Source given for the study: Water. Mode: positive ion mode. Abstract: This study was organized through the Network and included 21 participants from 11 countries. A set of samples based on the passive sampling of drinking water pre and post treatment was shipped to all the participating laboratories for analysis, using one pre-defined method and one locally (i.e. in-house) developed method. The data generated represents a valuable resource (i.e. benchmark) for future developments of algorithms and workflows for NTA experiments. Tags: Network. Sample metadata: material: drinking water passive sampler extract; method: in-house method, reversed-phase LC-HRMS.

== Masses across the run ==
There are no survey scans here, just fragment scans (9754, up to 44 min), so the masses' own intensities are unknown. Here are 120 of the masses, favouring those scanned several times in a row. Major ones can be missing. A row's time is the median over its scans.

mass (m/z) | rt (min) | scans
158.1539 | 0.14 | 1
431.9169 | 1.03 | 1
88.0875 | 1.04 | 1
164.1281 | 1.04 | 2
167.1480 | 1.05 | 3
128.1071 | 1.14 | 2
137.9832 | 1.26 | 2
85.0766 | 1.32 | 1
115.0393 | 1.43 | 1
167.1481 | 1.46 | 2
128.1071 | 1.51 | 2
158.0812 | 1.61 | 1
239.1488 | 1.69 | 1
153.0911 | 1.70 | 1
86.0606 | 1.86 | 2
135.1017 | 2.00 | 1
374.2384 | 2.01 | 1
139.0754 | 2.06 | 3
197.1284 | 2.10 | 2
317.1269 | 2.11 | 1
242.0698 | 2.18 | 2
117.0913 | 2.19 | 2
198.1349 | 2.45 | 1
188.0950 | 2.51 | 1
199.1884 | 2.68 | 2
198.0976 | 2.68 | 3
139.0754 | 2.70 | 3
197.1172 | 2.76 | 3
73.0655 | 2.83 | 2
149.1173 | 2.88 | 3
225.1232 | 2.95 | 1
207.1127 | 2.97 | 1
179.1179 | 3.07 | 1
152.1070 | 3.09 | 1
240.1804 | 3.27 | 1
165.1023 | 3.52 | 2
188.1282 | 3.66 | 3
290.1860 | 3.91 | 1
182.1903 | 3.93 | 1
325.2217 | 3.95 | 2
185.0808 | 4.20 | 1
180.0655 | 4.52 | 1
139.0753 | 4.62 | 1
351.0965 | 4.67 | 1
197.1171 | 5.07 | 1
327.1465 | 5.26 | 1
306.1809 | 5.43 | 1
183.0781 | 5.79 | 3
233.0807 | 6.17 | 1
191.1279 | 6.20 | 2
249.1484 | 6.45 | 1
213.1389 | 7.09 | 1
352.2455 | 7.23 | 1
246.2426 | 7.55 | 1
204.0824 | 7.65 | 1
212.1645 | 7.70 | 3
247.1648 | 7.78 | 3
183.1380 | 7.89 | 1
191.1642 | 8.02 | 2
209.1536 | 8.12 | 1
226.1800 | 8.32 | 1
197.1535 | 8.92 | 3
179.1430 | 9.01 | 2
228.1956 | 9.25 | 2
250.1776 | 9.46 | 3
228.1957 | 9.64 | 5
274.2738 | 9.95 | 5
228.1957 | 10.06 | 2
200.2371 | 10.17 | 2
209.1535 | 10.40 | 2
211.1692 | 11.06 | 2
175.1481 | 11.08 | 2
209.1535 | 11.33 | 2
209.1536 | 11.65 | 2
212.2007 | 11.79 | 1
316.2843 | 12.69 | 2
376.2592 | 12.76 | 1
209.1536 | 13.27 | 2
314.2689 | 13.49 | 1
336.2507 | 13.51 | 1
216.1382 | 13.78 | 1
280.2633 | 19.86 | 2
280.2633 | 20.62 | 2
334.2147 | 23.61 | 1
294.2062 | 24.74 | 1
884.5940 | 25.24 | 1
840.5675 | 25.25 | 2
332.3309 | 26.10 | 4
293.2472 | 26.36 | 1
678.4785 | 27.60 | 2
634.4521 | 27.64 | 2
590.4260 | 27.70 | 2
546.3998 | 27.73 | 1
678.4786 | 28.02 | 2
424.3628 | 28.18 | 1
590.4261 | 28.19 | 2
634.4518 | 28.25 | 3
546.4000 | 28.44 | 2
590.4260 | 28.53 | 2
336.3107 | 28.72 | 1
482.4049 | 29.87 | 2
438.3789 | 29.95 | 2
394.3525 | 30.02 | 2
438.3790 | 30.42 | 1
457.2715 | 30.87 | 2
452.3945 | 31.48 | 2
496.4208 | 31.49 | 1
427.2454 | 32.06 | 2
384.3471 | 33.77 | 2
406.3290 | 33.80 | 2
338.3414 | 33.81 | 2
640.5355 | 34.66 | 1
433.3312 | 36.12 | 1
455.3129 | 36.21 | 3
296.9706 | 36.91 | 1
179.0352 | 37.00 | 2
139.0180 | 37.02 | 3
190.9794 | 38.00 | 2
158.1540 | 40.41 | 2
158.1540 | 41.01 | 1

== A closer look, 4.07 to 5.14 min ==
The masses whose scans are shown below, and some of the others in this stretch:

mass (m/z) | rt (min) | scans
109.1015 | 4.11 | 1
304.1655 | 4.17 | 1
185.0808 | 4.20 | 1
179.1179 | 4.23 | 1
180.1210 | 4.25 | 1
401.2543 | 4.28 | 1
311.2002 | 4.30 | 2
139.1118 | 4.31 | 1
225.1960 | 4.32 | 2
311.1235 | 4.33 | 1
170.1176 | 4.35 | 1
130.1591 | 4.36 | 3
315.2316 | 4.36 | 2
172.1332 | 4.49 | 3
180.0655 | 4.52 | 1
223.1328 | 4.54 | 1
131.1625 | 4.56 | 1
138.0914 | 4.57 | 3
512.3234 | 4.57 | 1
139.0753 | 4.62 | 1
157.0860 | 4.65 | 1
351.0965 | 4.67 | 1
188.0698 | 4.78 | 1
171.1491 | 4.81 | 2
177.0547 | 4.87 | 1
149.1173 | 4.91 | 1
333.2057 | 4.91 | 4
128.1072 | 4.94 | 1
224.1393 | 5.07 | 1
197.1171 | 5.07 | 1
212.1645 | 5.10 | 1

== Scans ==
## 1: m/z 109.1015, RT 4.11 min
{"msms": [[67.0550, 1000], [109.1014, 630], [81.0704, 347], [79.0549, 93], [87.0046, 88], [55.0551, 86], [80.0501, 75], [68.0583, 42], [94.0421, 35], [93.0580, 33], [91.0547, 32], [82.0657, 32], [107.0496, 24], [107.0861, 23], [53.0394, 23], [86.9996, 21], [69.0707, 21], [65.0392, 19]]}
Precursor loses C2H4 to 81.0704, C3H6 to 67.0550. No formula scored well. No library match.

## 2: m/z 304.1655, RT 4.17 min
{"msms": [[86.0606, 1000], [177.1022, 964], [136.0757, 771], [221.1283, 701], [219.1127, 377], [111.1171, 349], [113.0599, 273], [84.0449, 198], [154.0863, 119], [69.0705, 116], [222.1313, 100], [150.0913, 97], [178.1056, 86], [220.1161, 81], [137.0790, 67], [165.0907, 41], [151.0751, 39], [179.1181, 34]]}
Best ion formula, uncertain: C16H22N3O3+.
Fragment ions:
221.1283: C12H17N2O2+ (loss of C4H5NO)
219.1127: C12H15N2O2+ (loss of C4H7NO)
177.1022: C10H13N2O+
165.0907: C10H13O2+
154.0863: C8H12NO2+
150.0913: C9H12NO+
136.0757: C8H10NO+
113.0599: C6H9O2+
111.1171: C8H15+
86.0606: C4H8NO+
84.0449: C4H6NO+
69.0705: C5H9+

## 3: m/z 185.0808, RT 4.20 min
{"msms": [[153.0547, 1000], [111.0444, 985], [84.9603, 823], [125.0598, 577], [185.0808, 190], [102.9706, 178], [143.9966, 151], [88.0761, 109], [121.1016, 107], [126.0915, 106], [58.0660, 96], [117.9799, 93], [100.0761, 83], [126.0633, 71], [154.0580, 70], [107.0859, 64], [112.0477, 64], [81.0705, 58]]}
C9H13O4+; most likely C9H12O4 as [M+H]+. No structure assigned. A better scan would help confirm this.
Fragment ions:
185.0808: C9H13O4+ (precursor)
153.0547: C8H9O3+ (loss of CH4O)
125.0598: C7H9O2+ (loss of C2H4O2)
111.0444: C6H7O2+ (loss of C3H6O2)
107.0859: C8H11+ (loss of CH2O4)
81.0705: C6H9+

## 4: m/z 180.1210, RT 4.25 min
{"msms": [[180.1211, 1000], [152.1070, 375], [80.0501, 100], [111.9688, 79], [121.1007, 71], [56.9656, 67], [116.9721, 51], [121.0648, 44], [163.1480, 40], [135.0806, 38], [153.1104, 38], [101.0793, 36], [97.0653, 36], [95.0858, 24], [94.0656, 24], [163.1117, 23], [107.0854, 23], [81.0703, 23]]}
The ion is C10H15N2O+. The selected precursor is its M+1 isotope peak.

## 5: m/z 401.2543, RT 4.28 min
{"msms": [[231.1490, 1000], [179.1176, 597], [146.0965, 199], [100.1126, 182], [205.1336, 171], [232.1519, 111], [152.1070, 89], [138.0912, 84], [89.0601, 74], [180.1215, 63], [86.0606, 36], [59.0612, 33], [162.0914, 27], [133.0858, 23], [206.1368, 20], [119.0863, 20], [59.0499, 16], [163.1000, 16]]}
By mass alone: 152.1070 C9H14NO+, 146.0965 C10H12N+, 138.0912 C8H12NO+, 100.1126 C6H14N+, 89.0601 C4H9O2+. Tentative formulas, best first: C22H33N4O3+, score 0.49. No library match.

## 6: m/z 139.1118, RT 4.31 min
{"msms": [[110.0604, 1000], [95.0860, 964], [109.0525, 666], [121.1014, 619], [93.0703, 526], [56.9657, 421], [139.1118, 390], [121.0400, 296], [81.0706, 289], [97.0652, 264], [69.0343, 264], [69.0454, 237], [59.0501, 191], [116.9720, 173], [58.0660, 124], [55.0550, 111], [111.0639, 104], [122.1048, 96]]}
C9H15O+; most likely C9H14O as [M+H]+. No structure assigned.
Fragment ions:
139.1118: C9H15O+ (precursor)
121.1014: C9H13+ (loss of H2O)
97.0652: C6H9O+ (loss of C3H6)
95.0860: C7H11+ (loss of C2H4O)
93.0703: C7H9+ (loss of C2H6O)
81.0706: C6H9+ (loss of C3H6O)
69.0343: C4H5O+ (loss of C5H10)
59.0501: C3H7O+ (loss of C6H8)
55.0550: C4H7+ (loss of C5H8O)

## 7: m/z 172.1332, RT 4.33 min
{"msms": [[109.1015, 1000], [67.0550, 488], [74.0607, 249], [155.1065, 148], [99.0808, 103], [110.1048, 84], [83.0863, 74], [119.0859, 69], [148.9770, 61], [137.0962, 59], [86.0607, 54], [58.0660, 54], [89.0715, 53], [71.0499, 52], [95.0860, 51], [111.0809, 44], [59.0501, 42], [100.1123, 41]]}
The ion is C9H18NO2+.
Fragment ions:
155.1065: C9H15O2+ (loss of NH3)
137.0962: C9H13O+ (loss of H2O + NH3)
119.0859: C9H11+ (loss of 2 H2O + NH3)
111.0809: C7H11O+ (loss of C2H7NO)
109.1015: C8H13+ (loss of CH5NO2)
99.0808: C6H11O+ (loss of C3H7NO)
95.0860: C7H11+ (loss of C2H7NO2)
83.0863: C6H11+ (loss of C3H7NO2)
71.0499: C4H7O+
67.0550: C5H7+
59.0501: C3H7O+

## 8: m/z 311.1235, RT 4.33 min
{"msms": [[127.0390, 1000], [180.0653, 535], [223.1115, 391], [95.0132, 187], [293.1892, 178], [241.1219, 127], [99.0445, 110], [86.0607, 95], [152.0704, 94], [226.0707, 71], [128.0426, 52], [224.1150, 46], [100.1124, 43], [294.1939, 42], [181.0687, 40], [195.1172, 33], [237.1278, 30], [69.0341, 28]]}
Best ion formula, uncertain: C14H19N2O6+.
Fragment ions:
226.0707: C10H12NO5+ (loss of C4H7NO)
180.0653: C9H10NO3+
152.0704: C8H10NO2+
127.0390: C6H7O3+
100.1124: C6H14N+
99.0445: C5H7O2+
95.0132: C5H3O2+
86.0607: C4H8NO+

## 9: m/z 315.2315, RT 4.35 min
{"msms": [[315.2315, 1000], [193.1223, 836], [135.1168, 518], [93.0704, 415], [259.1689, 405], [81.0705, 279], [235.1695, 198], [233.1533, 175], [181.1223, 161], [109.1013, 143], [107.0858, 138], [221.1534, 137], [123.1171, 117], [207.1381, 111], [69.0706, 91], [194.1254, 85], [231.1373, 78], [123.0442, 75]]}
C21H31O2+; most likely C21H30O2 as [M+H]+. No structure assigned.
Fragment ions:
315.2315: C21H31O2+ (precursor)
259.1689: C17H23O2+ (loss of C4H8)
235.1695: C15H23O2+ (loss of C6H8)
233.1533: C15H21O2+ (loss of C6H10)
231.1373: C15H19O2+ (loss of C6H12)
221.1534: C14H21O2+ (loss of C7H10)
207.1381: C13H19O2+
193.1223: C12H17O2+
181.1223: C11H17O2+
135.1168: C10H15+
123.1171: C9H15+
123.0442: C7H7O2+
109.1013: C8H13+
107.0858: C8H11+
93.0704: C7H9+
81.0705: C6H9+
69.0706: C5H9+
Structure candidates for C21H30O2 [M+H]+, most likely first:
delta9-Tetrahydrocannabinol, CCCCCc1cc(O)c2c(c1)OC(C)(C)C1CCC(C)=CC21 (21%)
Cannabidiol, C=C(C)C1CCC(C)=CC1c1c(O)cc(CCCCC)cc1O (19%)
Isotetrahydrocannabinol, C=C(C)C1CCC2(C)CC1c1c(O)cc(CCCCC)cc1O2 (4%)
C=C(C)C1CCC=C(C)C1c1c(O)cc(CCCCC)cc1O (4%)
CC=CC1CCC(C)=CC1c1c(O)cc(CCCCC)cc1O (4%)
none of these (48%)

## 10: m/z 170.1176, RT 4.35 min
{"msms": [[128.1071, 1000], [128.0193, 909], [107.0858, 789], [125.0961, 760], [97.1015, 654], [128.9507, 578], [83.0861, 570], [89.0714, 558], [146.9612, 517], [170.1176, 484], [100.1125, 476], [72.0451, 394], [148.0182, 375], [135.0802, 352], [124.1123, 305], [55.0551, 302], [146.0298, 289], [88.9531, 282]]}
The ion is C9H16NO2+.
Fragment ions:
170.1176: C9H16NO2+ (precursor)
135.0802: C9H11O+ (loss of H2O + NH3)
128.1071: C7H14NO+ (loss of C2H2O)
125.0961: C8H13O+ (loss of CH3NO)
124.1123: C8H14N+ (loss of CH2O2)
107.0858: C8H11+ (loss of CH5NO2)
100.1125: C6H14N+ (loss of C3H2O2)
97.1015: C7H13+ (loss of C2H3NO2)
83.0861: C6H11+ (loss of C3H5NO2)
72.0451: C3H6NO+ (loss of C6H10O)
55.0551: C4H7+

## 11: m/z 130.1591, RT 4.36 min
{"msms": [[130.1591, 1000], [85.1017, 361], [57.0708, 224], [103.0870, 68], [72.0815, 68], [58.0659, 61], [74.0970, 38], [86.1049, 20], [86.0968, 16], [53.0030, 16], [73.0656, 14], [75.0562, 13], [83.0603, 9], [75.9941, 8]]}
The ion is C8H20N+. Likely class: Organonitrogen compounds.
Fragment ions:
130.1591: C8H20N+ (precursor)
86.0968: C5H12N+ (loss of C3H8)
85.1017: C6H13+ (loss of C2H7N)
74.0970: C4H12N+ (loss of C4H8)
72.0815: C4H10N+ (loss of C4H10)
58.0659: C3H8N+ (loss of C5H12)
57.0708: C4H9+ (loss of C4H11N)

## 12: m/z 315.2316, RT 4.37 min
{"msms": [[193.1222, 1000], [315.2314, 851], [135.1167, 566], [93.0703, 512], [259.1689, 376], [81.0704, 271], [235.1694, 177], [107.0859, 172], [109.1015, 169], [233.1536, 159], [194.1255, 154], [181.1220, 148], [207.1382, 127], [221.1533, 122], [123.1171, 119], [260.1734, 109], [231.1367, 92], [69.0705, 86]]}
C21H31O2+; most likely C21H30O2 as [M+H]+. No structure assigned.
Fragment ions:
315.2314: C21H31O2+ (precursor)
259.1689: C17H23O2+ (loss of C4H8)
235.1694: C15H23O2+ (loss of C6H8)
233.1536: C15H21O2+ (loss of C6H10)
221.1533: C14H21O2+ (loss of C7H10)
207.1382: C13H19O2+
193.1222: C12H17O2+
181.1220: C11H17O2+
135.1167: C10H15+
123.1171: C9H15+
109.1015: C8H13+
107.0859: C8H11+
93.0703: C7H9+
81.0704: C6H9+
69.0705: C5H9+
Structure candidates for C21H30O2 [M+H]+, most likely first:
delta9-Tetrahydrocannabinol, CCCCCc1cc(O)c2c(c1)OC(C)(C)C1CCC(C)=CC21 (21%)
Cannabidiol, C=C(C)C1CCC(C)=CC1c1c(O)cc(CCCCC)cc1O (19%)
Isotetrahydrocannabinol, C=C(C)C1CCC2(C)CC1c1c(O)cc(CCCCC)cc1O2 (4%)
C=C(C)C1CCC=C(C)C1c1c(O)cc(CCCCC)cc1O (4%)
CC=CC1CCC(C)=CC1c1c(O)cc(CCCCC)cc1O (4%)
none of these (48%)

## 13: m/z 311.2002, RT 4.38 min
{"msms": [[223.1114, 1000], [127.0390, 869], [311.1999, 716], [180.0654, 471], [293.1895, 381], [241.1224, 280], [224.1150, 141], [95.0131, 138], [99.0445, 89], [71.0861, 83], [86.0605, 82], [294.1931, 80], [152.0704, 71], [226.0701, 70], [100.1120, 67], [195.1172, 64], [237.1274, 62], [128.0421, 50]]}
[M+H]+ of C21H26O2: Cannabinol, CCCCCc1cc(O)c2c(c1)OC(C)(C)c1ccc(C)cc1-2, or an isomer much like it.
Fragment ions:
311.1999: C21H27O2+ (precursor)
293.1895: C21H25O+ (loss of H2O)
241.1224: C16H17O2+ (loss of C5H10)
237.1274: C17H17O+ (loss of C4H10O)
223.1114: C16H15O+ (loss of C5H12O)
195.1172: C15H15+
99.0445: C5H7O2+
95.0131: C5H3O2+
71.0861: C5H11+
Structure candidates for C21H26O2 [M+H]+, most likely first:
Cannabinol, CCCCCc1cc(O)c2c(c1)OC(C)(C)c1ccc(C)cc1-2 (10%)
none of these (90%)

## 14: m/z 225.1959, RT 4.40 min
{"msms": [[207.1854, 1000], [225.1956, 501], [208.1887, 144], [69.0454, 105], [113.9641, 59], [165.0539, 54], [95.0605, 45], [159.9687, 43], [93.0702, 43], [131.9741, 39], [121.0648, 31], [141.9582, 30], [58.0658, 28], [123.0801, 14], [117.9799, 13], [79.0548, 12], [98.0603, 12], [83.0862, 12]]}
C13H25N2O+; most likely C13H24N2O as [M+H]+. No structure assigned.
Fragment ions:
225.1956: C13H25N2O+ (precursor)
207.1854: C13H23N2+ (loss of H2O)
95.0605: C5H7N2+
93.0702: C7H9+
69.0454: C3H5N2+
Structure candidates for C13H24N2O [M+H]+, most likely first:
1-(1H-imidazol-2-yl)decan-1-ol, CCCCCCCCCC(O)c1ncc[nH]1 (36%)
1-(1H-imidazol-2-yl)decan-2-ol, CCCCCCCCC(O)Cc1ncc[nH]1 (12%)
CCCCCCCCCC(O)c1cnc[nH]1 (in silico) (4%)
none of these (48%)

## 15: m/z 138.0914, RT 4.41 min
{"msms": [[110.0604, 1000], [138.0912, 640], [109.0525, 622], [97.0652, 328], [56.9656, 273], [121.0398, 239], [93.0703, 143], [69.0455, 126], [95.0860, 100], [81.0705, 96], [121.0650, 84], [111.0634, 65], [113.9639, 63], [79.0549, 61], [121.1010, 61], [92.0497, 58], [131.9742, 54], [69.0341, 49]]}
The ion is C8H12NO+.
Fragment ions:
138.0912: C8H12NO+ (precursor)
121.0650: C8H9O+ (loss of NH3)
110.0604: C6H8NO+ (loss of C2H4)
109.0525: C6H7NO+•
97.0652: C6H9O+ (loss of C2H3N)
95.0860: C7H11+ (loss of HNCO)
93.0703: C7H9+ (loss of CH3NO)
92.0497: C6H6N+ (loss of C2H6O)
81.0705: C6H9+ (loss of C2H3NO)
79.0549: C6H7+ (loss of C2H5NO)
69.0341: C4H5O+ (loss of C4H7N)

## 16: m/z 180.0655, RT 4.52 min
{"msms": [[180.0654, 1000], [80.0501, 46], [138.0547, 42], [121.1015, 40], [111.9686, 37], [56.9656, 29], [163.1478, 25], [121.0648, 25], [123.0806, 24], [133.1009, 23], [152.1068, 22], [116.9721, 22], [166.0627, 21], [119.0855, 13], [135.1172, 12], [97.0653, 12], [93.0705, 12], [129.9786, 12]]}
Precursor loses C2H2O to 138.0547. By mass alone: 138.0547 C7H8NO2+, 121.0648 C8H9O+. No formula scored well. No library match.

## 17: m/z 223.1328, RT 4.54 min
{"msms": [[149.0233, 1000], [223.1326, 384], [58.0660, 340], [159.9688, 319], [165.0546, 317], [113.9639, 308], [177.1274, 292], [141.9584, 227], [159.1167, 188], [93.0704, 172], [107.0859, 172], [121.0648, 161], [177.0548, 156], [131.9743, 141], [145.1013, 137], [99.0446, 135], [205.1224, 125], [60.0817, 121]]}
C13H19O3+; most likely C13H18O3 as [M+H]+. No structure assigned. Some main peaks are unassigned, so the spectrum may be mixed.

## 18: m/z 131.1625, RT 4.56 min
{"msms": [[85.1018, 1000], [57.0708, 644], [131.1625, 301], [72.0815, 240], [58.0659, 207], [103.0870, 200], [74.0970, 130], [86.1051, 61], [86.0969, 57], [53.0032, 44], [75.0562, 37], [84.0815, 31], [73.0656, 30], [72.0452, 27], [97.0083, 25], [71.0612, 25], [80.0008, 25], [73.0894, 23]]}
Best ion formula, uncertain: C8H20N+. The selected precursor is its M+1 isotope peak.

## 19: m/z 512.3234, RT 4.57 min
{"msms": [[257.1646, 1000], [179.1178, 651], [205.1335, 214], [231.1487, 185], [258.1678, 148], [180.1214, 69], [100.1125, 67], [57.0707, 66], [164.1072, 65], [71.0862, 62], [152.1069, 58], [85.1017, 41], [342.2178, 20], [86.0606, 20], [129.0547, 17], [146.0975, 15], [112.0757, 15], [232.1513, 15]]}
By mass alone: 164.1072 C10H14NO+, 152.1069 C9H14NO+, 100.1125 C6H14N+. No formula scored well. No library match.

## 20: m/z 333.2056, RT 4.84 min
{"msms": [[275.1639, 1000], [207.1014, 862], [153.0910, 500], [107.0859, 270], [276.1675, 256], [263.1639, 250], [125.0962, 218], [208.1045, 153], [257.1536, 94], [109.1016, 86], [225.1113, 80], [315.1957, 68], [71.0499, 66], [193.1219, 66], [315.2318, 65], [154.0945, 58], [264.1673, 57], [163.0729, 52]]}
Tentatively Cannabichromanon, CCCCCc1cc(O)c2c(c1)OC(C)(C)C(CCC(C)=O)C2=O or a related isomer (C20H28O4, [M+H]+).
Fragment ions:
315.1957: C20H27O3+ (loss of H2O)
275.1639: C17H23O3+ (loss of C3H6O)
263.1639: C16H23O3+ (loss of C4H6O)
257.1536: C17H21O2+ (loss of C3H8O2)
225.1113: C12H17O4+
207.1014: C12H15O3+
193.1219: C12H17O2+
153.0910: C9H13O2+
125.0962: C8H13O+
109.1016: C8H13+
107.0859: C8H11+
71.0499: C4H7O+
Structure candidates for C20H28O4 [M+H]+, most likely first:
Cannabichromanon, CCCCCc1cc(O)c2c(c1)OC(C)(C)C(CCC(C)=O)C2=O (47%)
none of these (53%)

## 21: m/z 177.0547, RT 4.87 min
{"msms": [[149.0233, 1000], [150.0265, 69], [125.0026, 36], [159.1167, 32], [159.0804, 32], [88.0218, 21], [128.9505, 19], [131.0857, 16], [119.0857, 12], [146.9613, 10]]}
C10H9O3+; most likely C10H8O3 as [M+H]+. No structure assigned. A better scan would help confirm this.
Fragment ions:
149.0233: C8H5O3+ (loss of C2H4)

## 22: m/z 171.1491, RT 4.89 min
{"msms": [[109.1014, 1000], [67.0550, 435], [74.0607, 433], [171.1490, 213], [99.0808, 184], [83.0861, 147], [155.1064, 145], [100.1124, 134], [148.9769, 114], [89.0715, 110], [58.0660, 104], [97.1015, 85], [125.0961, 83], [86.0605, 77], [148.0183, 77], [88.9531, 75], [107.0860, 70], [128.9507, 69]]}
C9H19N2O+; most likely C9H18N2O as [M+H]+. No structure assigned.
Fragment ions:
171.1490: C9H19N2O+ (precursor)
125.0961: C8H13O+ (loss of CH6N2)
109.1014: C8H13+ (loss of CH6N2O)
107.0860: C8H11+
100.1124: C6H14N+ (loss of C3H5NO)
99.0808: C6H11O+ (loss of C3H8N2)
97.1015: C7H13+ (loss of C2H6N2O)
89.0715: C3H9N2O+ (loss of C6H10)
86.0605: C4H8NO+ (loss of C5H11N)
83.0861: C6H11+ (loss of C3H8N2O)
74.0607: C3H8NO+ (loss of C6H11N)
67.0550: C5H7+
58.0660: C3H8N+

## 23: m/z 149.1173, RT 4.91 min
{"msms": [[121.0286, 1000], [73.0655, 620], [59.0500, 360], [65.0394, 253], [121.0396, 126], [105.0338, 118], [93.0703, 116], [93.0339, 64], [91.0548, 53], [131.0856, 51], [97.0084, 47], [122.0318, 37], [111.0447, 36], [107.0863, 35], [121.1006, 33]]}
Best ion formula, uncertain: C7H17O3+.

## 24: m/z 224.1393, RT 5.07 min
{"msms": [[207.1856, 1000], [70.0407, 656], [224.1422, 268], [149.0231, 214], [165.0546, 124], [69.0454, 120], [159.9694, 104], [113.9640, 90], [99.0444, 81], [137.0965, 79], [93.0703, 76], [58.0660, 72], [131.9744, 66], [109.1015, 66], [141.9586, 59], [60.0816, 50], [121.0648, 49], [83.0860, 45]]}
By mass alone: 137.0965 C9H13O+, 109.1015 C8H13+, 99.0444 C5H7O2+, 93.0703 C7H9+. No formula scored well. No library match.

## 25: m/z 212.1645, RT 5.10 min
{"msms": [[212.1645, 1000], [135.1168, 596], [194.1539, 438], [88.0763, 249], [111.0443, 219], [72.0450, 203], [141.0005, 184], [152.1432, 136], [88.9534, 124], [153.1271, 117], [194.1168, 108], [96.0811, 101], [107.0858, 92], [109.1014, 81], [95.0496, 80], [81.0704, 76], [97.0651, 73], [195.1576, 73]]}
The ion is C12H22NO2+.
Fragment ions:
212.1645: C12H22NO2+ (precursor)
194.1539: C12H20NO+ (loss of H2O)
153.1271: C10H17O+ (loss of C2H5NO)
152.1432: C10H18N+ (loss of C2H4O2)
135.1168: C10H15+ (loss of C2H7NO2)
111.0443: C6H7O2+
109.1014: C8H13+
107.0858: C8H11+
97.0651: C6H9O+
96.0811: C6H10N+
95.0496: C6H7O+
88.0763: C4H10NO+
81.0704: C6H9+
72.0450: C3H6NO+

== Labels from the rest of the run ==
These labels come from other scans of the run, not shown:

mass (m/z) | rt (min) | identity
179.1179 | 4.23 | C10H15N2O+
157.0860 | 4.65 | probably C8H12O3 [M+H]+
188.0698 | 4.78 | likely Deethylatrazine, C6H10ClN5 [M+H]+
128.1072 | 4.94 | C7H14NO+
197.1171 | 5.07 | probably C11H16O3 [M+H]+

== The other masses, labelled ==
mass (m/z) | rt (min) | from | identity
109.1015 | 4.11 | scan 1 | unknown
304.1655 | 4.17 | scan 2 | tentatively C16H22N3O3+
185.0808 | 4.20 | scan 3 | probably C9H12O4 [M+H]+
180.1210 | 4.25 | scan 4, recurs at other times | perhaps an isotope peak of C10H15N2O+ (perhaps background, or a peak's tail)
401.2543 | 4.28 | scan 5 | unknown
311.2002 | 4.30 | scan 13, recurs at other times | Cannabinol or an isomer, C21H26O2 [M+H]+ (perhaps background, or a peak's tail)
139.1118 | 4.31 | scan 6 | probably C9H14O [M+H]+
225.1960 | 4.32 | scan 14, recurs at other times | probably C13H24N2O [M+H]+ (perhaps background, or a peak's tail)
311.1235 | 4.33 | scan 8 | tentatively C14H19N2O6+
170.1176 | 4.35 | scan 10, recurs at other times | C9H16NO2+ (perhaps background, or a peak's tail)
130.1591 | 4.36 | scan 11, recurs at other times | C8H20N+ (perhaps background, or a peak's tail)
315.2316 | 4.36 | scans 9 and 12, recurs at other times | probably C21H30O2 [M+H]+ (perhaps background, or a peak's tail)
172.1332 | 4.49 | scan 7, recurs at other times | C9H18NO2+ (perhaps background, or a peak's tail)
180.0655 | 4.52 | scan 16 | unknown
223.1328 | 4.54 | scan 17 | probably C13H18O3 [M+H]+ (the spectrum may be mixed)
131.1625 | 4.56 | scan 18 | perhaps an isotope peak of C8H20N+
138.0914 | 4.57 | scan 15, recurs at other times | C8H12NO+ (perhaps background, or a peak's tail)
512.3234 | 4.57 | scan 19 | unknown
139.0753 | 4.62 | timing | probably [M+H-H2O]+ of the molecule that gives 157.0860 (C8H12O3)
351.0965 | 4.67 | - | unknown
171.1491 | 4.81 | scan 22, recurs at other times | probably C9H18N2O [M+H]+ (perhaps background, or a peak's tail)
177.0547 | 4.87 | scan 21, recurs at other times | probably C10H8O3 [M+H]+ (perhaps background, or a peak's tail)
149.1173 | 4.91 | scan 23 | tentatively C7H17O3+
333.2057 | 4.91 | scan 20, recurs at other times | tentatively Cannabichromanon or an isomer, C20H28O4 [M+H]+ (perhaps background, or a peak's tail)
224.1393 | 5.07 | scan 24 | unknown
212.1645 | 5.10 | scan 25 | C12H22NO2+

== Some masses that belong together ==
- At 4.65 min, 2 masses probably come from one molecule, C8H12O3: 157.0860 [M+H]+ and 139.0753 [M+H-H2O]+.